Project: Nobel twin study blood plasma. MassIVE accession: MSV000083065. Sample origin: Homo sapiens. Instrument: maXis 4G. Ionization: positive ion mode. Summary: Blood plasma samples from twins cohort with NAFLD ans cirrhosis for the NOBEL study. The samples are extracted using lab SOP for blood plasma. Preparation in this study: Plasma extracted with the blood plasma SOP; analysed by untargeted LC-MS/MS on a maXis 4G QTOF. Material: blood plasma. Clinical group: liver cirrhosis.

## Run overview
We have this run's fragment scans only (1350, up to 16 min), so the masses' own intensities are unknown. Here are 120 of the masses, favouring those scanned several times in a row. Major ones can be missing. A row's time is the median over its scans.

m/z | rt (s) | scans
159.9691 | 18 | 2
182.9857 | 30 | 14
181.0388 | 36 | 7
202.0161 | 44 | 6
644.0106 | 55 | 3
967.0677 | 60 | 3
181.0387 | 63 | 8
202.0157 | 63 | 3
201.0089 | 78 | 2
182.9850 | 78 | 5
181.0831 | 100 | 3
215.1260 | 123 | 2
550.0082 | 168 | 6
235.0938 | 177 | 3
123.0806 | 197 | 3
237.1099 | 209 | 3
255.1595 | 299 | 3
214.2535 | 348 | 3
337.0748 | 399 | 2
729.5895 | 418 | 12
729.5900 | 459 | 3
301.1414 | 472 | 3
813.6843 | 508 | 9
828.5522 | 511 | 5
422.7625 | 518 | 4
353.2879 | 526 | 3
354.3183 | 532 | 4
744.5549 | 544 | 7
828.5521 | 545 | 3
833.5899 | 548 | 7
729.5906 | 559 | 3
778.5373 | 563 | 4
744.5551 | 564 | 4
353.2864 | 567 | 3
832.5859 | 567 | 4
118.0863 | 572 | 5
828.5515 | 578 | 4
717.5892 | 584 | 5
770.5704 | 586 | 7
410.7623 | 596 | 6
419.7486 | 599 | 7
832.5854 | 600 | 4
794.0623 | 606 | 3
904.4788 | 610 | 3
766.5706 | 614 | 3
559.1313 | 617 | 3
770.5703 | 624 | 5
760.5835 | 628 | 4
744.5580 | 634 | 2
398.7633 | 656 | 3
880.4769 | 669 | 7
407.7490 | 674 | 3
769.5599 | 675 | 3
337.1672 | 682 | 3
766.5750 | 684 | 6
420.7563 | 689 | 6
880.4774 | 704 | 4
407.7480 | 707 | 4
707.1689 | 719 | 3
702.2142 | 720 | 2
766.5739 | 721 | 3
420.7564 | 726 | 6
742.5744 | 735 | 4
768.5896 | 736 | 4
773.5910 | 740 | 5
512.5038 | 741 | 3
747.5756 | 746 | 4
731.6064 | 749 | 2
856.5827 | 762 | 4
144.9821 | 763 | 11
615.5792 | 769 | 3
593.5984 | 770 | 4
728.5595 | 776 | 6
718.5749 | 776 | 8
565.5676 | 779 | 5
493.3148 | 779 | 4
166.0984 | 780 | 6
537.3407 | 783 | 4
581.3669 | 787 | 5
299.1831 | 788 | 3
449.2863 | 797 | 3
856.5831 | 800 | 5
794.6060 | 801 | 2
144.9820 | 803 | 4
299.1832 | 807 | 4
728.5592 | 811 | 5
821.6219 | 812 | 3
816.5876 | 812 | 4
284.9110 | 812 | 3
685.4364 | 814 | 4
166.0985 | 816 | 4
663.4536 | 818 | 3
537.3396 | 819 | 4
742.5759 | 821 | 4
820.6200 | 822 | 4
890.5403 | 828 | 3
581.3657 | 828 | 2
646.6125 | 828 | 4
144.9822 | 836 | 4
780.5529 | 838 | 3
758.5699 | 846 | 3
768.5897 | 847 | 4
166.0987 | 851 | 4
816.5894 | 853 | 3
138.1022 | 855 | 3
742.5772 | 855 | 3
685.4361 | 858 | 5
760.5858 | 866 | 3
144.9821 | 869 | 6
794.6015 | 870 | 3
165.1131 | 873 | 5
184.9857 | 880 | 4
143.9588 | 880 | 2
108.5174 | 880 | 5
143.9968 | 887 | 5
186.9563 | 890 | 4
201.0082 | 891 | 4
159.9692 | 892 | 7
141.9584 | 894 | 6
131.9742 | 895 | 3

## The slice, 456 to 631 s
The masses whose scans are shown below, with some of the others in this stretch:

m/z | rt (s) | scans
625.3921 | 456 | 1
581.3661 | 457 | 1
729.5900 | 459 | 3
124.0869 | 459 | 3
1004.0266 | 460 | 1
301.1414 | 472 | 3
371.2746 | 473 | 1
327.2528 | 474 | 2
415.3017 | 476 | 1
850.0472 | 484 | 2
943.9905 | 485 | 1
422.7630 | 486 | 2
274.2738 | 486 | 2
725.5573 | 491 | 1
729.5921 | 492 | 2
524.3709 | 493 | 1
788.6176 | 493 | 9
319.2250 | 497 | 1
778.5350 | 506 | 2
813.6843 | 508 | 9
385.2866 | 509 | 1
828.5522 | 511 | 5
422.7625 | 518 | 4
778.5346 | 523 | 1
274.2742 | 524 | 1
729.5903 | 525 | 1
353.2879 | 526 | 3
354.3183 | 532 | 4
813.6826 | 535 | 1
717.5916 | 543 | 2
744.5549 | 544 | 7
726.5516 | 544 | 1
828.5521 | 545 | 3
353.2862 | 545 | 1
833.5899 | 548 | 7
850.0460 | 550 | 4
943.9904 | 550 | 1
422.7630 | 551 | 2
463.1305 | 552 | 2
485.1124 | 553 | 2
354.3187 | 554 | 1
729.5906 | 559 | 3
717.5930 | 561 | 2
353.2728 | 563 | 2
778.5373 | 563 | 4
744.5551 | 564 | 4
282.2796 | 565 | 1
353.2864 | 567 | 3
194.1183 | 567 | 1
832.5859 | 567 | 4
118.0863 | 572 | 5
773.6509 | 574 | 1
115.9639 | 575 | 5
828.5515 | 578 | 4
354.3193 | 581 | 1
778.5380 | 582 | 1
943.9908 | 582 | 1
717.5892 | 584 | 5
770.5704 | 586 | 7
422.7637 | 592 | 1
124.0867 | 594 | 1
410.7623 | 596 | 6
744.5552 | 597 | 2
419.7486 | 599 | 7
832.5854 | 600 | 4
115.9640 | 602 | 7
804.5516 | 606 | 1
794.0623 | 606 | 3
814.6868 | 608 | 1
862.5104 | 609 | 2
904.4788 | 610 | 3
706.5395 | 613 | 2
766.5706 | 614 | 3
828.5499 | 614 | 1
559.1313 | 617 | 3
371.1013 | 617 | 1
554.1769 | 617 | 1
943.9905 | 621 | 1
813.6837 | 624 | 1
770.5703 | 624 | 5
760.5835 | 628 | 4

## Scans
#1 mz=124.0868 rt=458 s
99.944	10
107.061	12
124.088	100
C6H10N3+; most likely C6H9N3 as [M+H]+. No structure assigned. This scan alone may not settle the call. Estimated probability 0.76.
Structure candidates for C6H9N3 [M+H]+, most likely first: benzene-1,3,5-triamine, Nc1cc(N)cc(N)c1: 0.20; benzene-1,2,4-triamine, Nc1ccc(N)c(N)c1: 0.11; none of these: 0.69
Annotated peaks: 124.088 C6H10N3+ precursor; 107.061 C6H7N2+ (loss of NH3)

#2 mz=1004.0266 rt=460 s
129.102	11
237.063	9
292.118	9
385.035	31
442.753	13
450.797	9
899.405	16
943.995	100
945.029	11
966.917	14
Unknown.

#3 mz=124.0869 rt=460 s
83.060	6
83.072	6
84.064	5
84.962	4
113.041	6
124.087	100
The ion is C6H10N3+.

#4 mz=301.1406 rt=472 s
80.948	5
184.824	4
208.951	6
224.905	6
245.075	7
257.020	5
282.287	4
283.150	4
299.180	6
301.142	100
Tentative composition C16H22NaO4+. This scan alone may not settle the call.

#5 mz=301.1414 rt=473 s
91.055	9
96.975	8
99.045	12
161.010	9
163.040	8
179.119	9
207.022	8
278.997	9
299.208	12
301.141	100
Tentative composition C16H22NaO4+. This scan alone may not settle the call.

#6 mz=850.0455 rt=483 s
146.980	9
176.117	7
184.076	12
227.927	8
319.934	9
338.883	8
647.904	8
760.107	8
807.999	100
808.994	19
Precursor loses C3H6 to 807.999.

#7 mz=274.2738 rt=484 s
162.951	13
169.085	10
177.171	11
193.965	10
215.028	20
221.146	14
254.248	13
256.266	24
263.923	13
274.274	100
Tentative composition C16H36NO2+.

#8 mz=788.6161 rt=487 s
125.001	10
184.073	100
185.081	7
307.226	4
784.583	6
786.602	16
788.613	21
C44H87NO8P+; most likely C44H86NO8P as [M+H]+. No structure assigned. Estimated probability 0.98.
Annotated peaks: 788.613 C44H87NO8P+ precursor; 307.226 C19H31O3+; 185.081 C9H13O4+; 125.001 C2H6O4P+

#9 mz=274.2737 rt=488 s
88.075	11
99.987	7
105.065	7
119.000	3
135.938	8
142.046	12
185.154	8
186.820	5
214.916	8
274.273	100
Tentative composition C16H36NO2+.

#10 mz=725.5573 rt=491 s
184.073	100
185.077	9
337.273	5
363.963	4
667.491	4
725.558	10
C41H78N2O6P+; most likely C41H77N2O6P as [M+H]+. No structure assigned. Estimated probability 0.84.
Annotated peaks: 725.558 C41H78N2O6P+ precursor; 337.273 C21H37O3+

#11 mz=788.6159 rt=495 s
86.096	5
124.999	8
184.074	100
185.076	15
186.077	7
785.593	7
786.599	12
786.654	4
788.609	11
C44H87NO8P+; most likely C44H86NO8P as [M+H]+. No structure assigned. This scan alone may not settle the call. Estimated probability 0.91.
Annotated peaks: 788.609 C44H87NO8P+ precursor; 124.999 C2H6O4P+; 86.096 C5H12N+

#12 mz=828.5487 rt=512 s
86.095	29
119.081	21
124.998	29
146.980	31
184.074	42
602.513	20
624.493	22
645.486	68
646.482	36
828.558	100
The ion is C48H79NO8P+. This scan alone may not settle the call.

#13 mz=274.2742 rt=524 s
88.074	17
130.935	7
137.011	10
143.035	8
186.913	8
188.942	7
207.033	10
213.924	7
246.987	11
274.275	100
Tentative composition C16H36NO2+.

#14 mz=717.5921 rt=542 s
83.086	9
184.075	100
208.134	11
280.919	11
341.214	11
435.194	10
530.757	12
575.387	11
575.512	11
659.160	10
C40H82N2O6P+; most likely C40H81N2O6P as [M+H]+. No structure assigned. Estimated probability 0.79.
Annotated peaks: 208.134 C12H18NO2+; 83.086 C6H11+

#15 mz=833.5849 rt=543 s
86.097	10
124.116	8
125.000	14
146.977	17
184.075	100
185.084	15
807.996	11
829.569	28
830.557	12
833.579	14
Tentatively the lipid PC 40:7 (C48H82NO8P, [M+H]+). What was isolated is the M+1 isotope of that ion. Estimated probability 0.66.

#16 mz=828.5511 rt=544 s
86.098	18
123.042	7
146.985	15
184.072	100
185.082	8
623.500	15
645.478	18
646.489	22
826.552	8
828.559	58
Tentatively the lipid PC 40:8;O (C48H80NO9P, [M+H-H2O]+). Estimated probability 0.57.
Annotated peaks: 828.559 C48H79NO8P+ precursor; 146.985 C4H4O4P+

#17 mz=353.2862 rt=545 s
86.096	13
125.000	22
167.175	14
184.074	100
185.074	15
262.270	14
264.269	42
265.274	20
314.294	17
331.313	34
Unknown.

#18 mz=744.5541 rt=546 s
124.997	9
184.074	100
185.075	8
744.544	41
The ion is C41H79NO8P+. This scan alone may not settle the call. Estimated probability 0.97.

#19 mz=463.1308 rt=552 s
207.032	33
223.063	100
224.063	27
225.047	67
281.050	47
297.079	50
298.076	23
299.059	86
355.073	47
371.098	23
Unknown.

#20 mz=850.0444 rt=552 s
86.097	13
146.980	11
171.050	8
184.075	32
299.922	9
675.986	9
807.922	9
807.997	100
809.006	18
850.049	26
Precursor loses C3H6 to 807.997.

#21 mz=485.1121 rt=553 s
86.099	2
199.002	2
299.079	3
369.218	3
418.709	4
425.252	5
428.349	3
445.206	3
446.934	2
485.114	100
Tentative composition C23H21F3N2NaO3S+. Another ion of the same compound would help confirm this.

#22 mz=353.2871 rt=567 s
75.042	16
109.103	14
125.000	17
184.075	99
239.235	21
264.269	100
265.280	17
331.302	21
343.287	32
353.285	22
Unknown.

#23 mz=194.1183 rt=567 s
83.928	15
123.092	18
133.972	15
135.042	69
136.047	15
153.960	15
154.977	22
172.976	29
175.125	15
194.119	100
Tentative composition C11H16NO2+. This scan alone may not settle the call. Much of the strong signal is not assigned to this ion.

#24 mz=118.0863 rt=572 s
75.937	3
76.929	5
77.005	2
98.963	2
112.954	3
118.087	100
Tentative composition C5H12NO2+.

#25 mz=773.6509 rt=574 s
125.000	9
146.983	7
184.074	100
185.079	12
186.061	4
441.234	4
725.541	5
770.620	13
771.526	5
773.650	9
Probably SM 39:1;O2, C44H89N2O6P, as [M+H]+. Estimated probability 0.74.
Annotated peaks: 773.650 C44H90N2O6P+ precursor; 146.983 C4H4O4P+; 125.000 C2H6O4P+

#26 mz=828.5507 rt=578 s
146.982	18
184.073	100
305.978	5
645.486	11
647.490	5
Probably PC 40:9, C48H78NO8P, as [M+H]+. Estimated probability 0.75.

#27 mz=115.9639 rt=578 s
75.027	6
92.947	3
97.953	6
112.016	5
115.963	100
Reads as inorganic or metal-containing ion. This scan alone may not settle the call. Estimated probability 0.78.

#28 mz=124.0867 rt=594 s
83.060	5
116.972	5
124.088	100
The ion is C6H10N3+. This scan alone may not settle the call.

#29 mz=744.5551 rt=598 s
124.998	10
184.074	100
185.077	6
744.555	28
The ion is C41H79NO8P+. This scan alone may not settle the call. Estimated probability 0.98.

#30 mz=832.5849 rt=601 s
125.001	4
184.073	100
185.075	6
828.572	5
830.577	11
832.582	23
C48H83NO8P+; most likely C48H82NO8P as [M+H]+. No structure assigned. Estimated probability 0.92. Class: Glycerophospholipids. This scan alone may not settle the call.
Annotated peaks: 832.582 C48H83NO8P+ precursor; 125.001 C2H6O4P+

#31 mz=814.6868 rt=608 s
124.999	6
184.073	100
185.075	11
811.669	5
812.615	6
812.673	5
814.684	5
Lipid SM 42:2;O2 (C47H93N2O6P, [M+H]+); chains and positions are not fixed. What was isolated is the M+1 isotope of that ion. Estimated probability 0.93.

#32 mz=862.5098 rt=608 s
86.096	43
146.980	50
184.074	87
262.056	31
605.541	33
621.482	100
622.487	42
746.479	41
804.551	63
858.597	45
No confident match or formula.

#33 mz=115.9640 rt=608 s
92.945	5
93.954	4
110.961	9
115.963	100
Reads as inorganic or metal-containing ion. This scan alone may not settle the call. Estimated probability 0.78.

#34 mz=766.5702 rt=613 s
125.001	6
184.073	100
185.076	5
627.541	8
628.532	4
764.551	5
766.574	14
The ion is C44H81NO7P+. Estimated probability 0.98. Class: Glycerophospholipids. This scan alone may not settle the call.
Annotated peaks: 766.574 C44H81NO7P+ precursor; 628.532 C40H70NO4+ (loss of C4H11O3P)

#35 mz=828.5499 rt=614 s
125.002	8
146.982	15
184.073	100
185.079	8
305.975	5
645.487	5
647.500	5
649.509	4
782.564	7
Probably PC 40:9, C48H78NO8P, as [M+H]+. Estimated probability 0.74.

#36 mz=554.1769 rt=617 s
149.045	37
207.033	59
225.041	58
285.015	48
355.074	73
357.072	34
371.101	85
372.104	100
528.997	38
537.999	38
Reads as siloxane background ion. This scan alone may not settle the call. Estimated probability 0.93.

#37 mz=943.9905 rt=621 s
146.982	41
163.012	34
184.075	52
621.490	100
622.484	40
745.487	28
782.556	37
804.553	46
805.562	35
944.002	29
Unknown.

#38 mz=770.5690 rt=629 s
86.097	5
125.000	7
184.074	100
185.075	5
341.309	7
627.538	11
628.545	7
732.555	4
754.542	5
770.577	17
C43H81NO8P+; most likely C43H80NO8P as [M+H]+. No structure assigned. Estimated probability 0.85.
Annotated peaks: 770.577 C43H81NO8P+ precursor; 754.542 C42H77NO8P+ (loss of CH4); 732.555 C40H79NO8P+ (loss of C3H2); 628.545 C37H75NO4P+ (loss of C6H6O4); 125.000 C2H6O4P+; 86.097 C5H12N+

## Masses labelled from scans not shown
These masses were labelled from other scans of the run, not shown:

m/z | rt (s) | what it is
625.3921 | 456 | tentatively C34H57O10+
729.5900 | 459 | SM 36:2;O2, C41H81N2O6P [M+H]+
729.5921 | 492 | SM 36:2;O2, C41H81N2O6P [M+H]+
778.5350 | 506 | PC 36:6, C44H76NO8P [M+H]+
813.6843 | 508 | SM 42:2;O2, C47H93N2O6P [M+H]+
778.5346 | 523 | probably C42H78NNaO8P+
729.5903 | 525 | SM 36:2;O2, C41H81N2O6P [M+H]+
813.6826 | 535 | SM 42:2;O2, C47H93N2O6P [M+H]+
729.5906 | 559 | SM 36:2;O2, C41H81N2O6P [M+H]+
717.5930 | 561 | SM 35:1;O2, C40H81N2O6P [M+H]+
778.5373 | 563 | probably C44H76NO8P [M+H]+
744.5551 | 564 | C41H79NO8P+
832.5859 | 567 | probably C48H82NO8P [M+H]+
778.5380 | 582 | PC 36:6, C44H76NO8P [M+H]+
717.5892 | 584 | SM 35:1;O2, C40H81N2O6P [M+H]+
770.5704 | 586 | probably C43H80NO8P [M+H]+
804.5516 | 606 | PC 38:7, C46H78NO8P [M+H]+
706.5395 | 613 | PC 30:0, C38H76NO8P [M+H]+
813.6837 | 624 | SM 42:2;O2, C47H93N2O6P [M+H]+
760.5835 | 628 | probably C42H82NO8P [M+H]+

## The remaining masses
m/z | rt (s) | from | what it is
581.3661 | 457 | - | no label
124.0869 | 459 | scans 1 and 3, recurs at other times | probably C6H9N3 [M+H]+ (perhaps background, or a peak's tail)
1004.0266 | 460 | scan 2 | no label
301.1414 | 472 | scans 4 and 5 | tentatively C16H22NaO4+
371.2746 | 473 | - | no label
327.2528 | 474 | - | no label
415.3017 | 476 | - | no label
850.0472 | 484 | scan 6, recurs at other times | no label (perhaps background, or a peak's tail)
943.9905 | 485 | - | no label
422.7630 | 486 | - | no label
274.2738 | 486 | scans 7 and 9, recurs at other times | tentatively C16H36NO2+ (perhaps background, or a peak's tail)
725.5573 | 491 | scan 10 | probably C41H77N2O6P [M+H]+
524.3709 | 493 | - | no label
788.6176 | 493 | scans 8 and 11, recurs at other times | probably C44H86NO8P [M+H]+ (perhaps background, or a peak's tail)
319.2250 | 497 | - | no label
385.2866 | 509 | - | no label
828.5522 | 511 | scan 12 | probably C48H79NO8P+
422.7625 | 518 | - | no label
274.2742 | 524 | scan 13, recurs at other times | tentatively C16H36NO2+ (perhaps background, or a peak's tail)
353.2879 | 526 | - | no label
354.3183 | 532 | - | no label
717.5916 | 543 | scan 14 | probably C40H81N2O6P [M+H]+
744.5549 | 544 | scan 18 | probably C41H79NO8P+
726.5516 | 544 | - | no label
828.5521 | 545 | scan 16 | tentatively PC 40:8;O, C48H80NO9P [M+H-H2O]+
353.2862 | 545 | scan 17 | no label
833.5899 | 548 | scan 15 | perhaps an isotope peak of C48H83NO8P+
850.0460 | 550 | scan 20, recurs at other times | no label (perhaps background, or a peak's tail)
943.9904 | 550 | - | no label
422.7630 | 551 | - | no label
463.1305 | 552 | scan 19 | no label
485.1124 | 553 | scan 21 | tentatively C23H21F3N2NaO3S+
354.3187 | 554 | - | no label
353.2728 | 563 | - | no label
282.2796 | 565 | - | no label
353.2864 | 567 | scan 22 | no label
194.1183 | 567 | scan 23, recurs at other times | tentatively C11H16NO2+ (the spectrum may be mixed) (perhaps background, or a peak's tail)
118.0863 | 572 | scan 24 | tentatively C5H12NO2+
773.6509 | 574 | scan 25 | likely SM 39:1;O2, C44H89N2O6P [M+H]+
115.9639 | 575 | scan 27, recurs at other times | probably an inorganic or metal-containing ion (perhaps background, or a peak's tail)
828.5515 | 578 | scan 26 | likely PC 40:9, C48H78NO8P [M+H]+
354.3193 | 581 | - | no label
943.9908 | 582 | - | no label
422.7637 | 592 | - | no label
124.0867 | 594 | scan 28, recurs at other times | probably C6H10N3+ (perhaps background, or a peak's tail)
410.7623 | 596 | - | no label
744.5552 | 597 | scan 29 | probably C41H79NO8P+
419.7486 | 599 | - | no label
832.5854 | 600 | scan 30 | probably C48H82NO8P [M+H]+
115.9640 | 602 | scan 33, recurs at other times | probably an inorganic or metal-containing ion (perhaps background, or a peak's tail)
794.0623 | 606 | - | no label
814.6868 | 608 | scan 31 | perhaps an isotope peak of C47H94N2O6P+
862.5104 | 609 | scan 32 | no label
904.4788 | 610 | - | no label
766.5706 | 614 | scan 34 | probably C44H81NO7P+
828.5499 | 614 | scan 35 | likely PC 40:9, C48H78NO8P [M+H]+
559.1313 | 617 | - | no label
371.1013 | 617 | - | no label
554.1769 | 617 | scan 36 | probably a siloxane background ion
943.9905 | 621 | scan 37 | no label
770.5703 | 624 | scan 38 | probably C43H80NO8P [M+H]+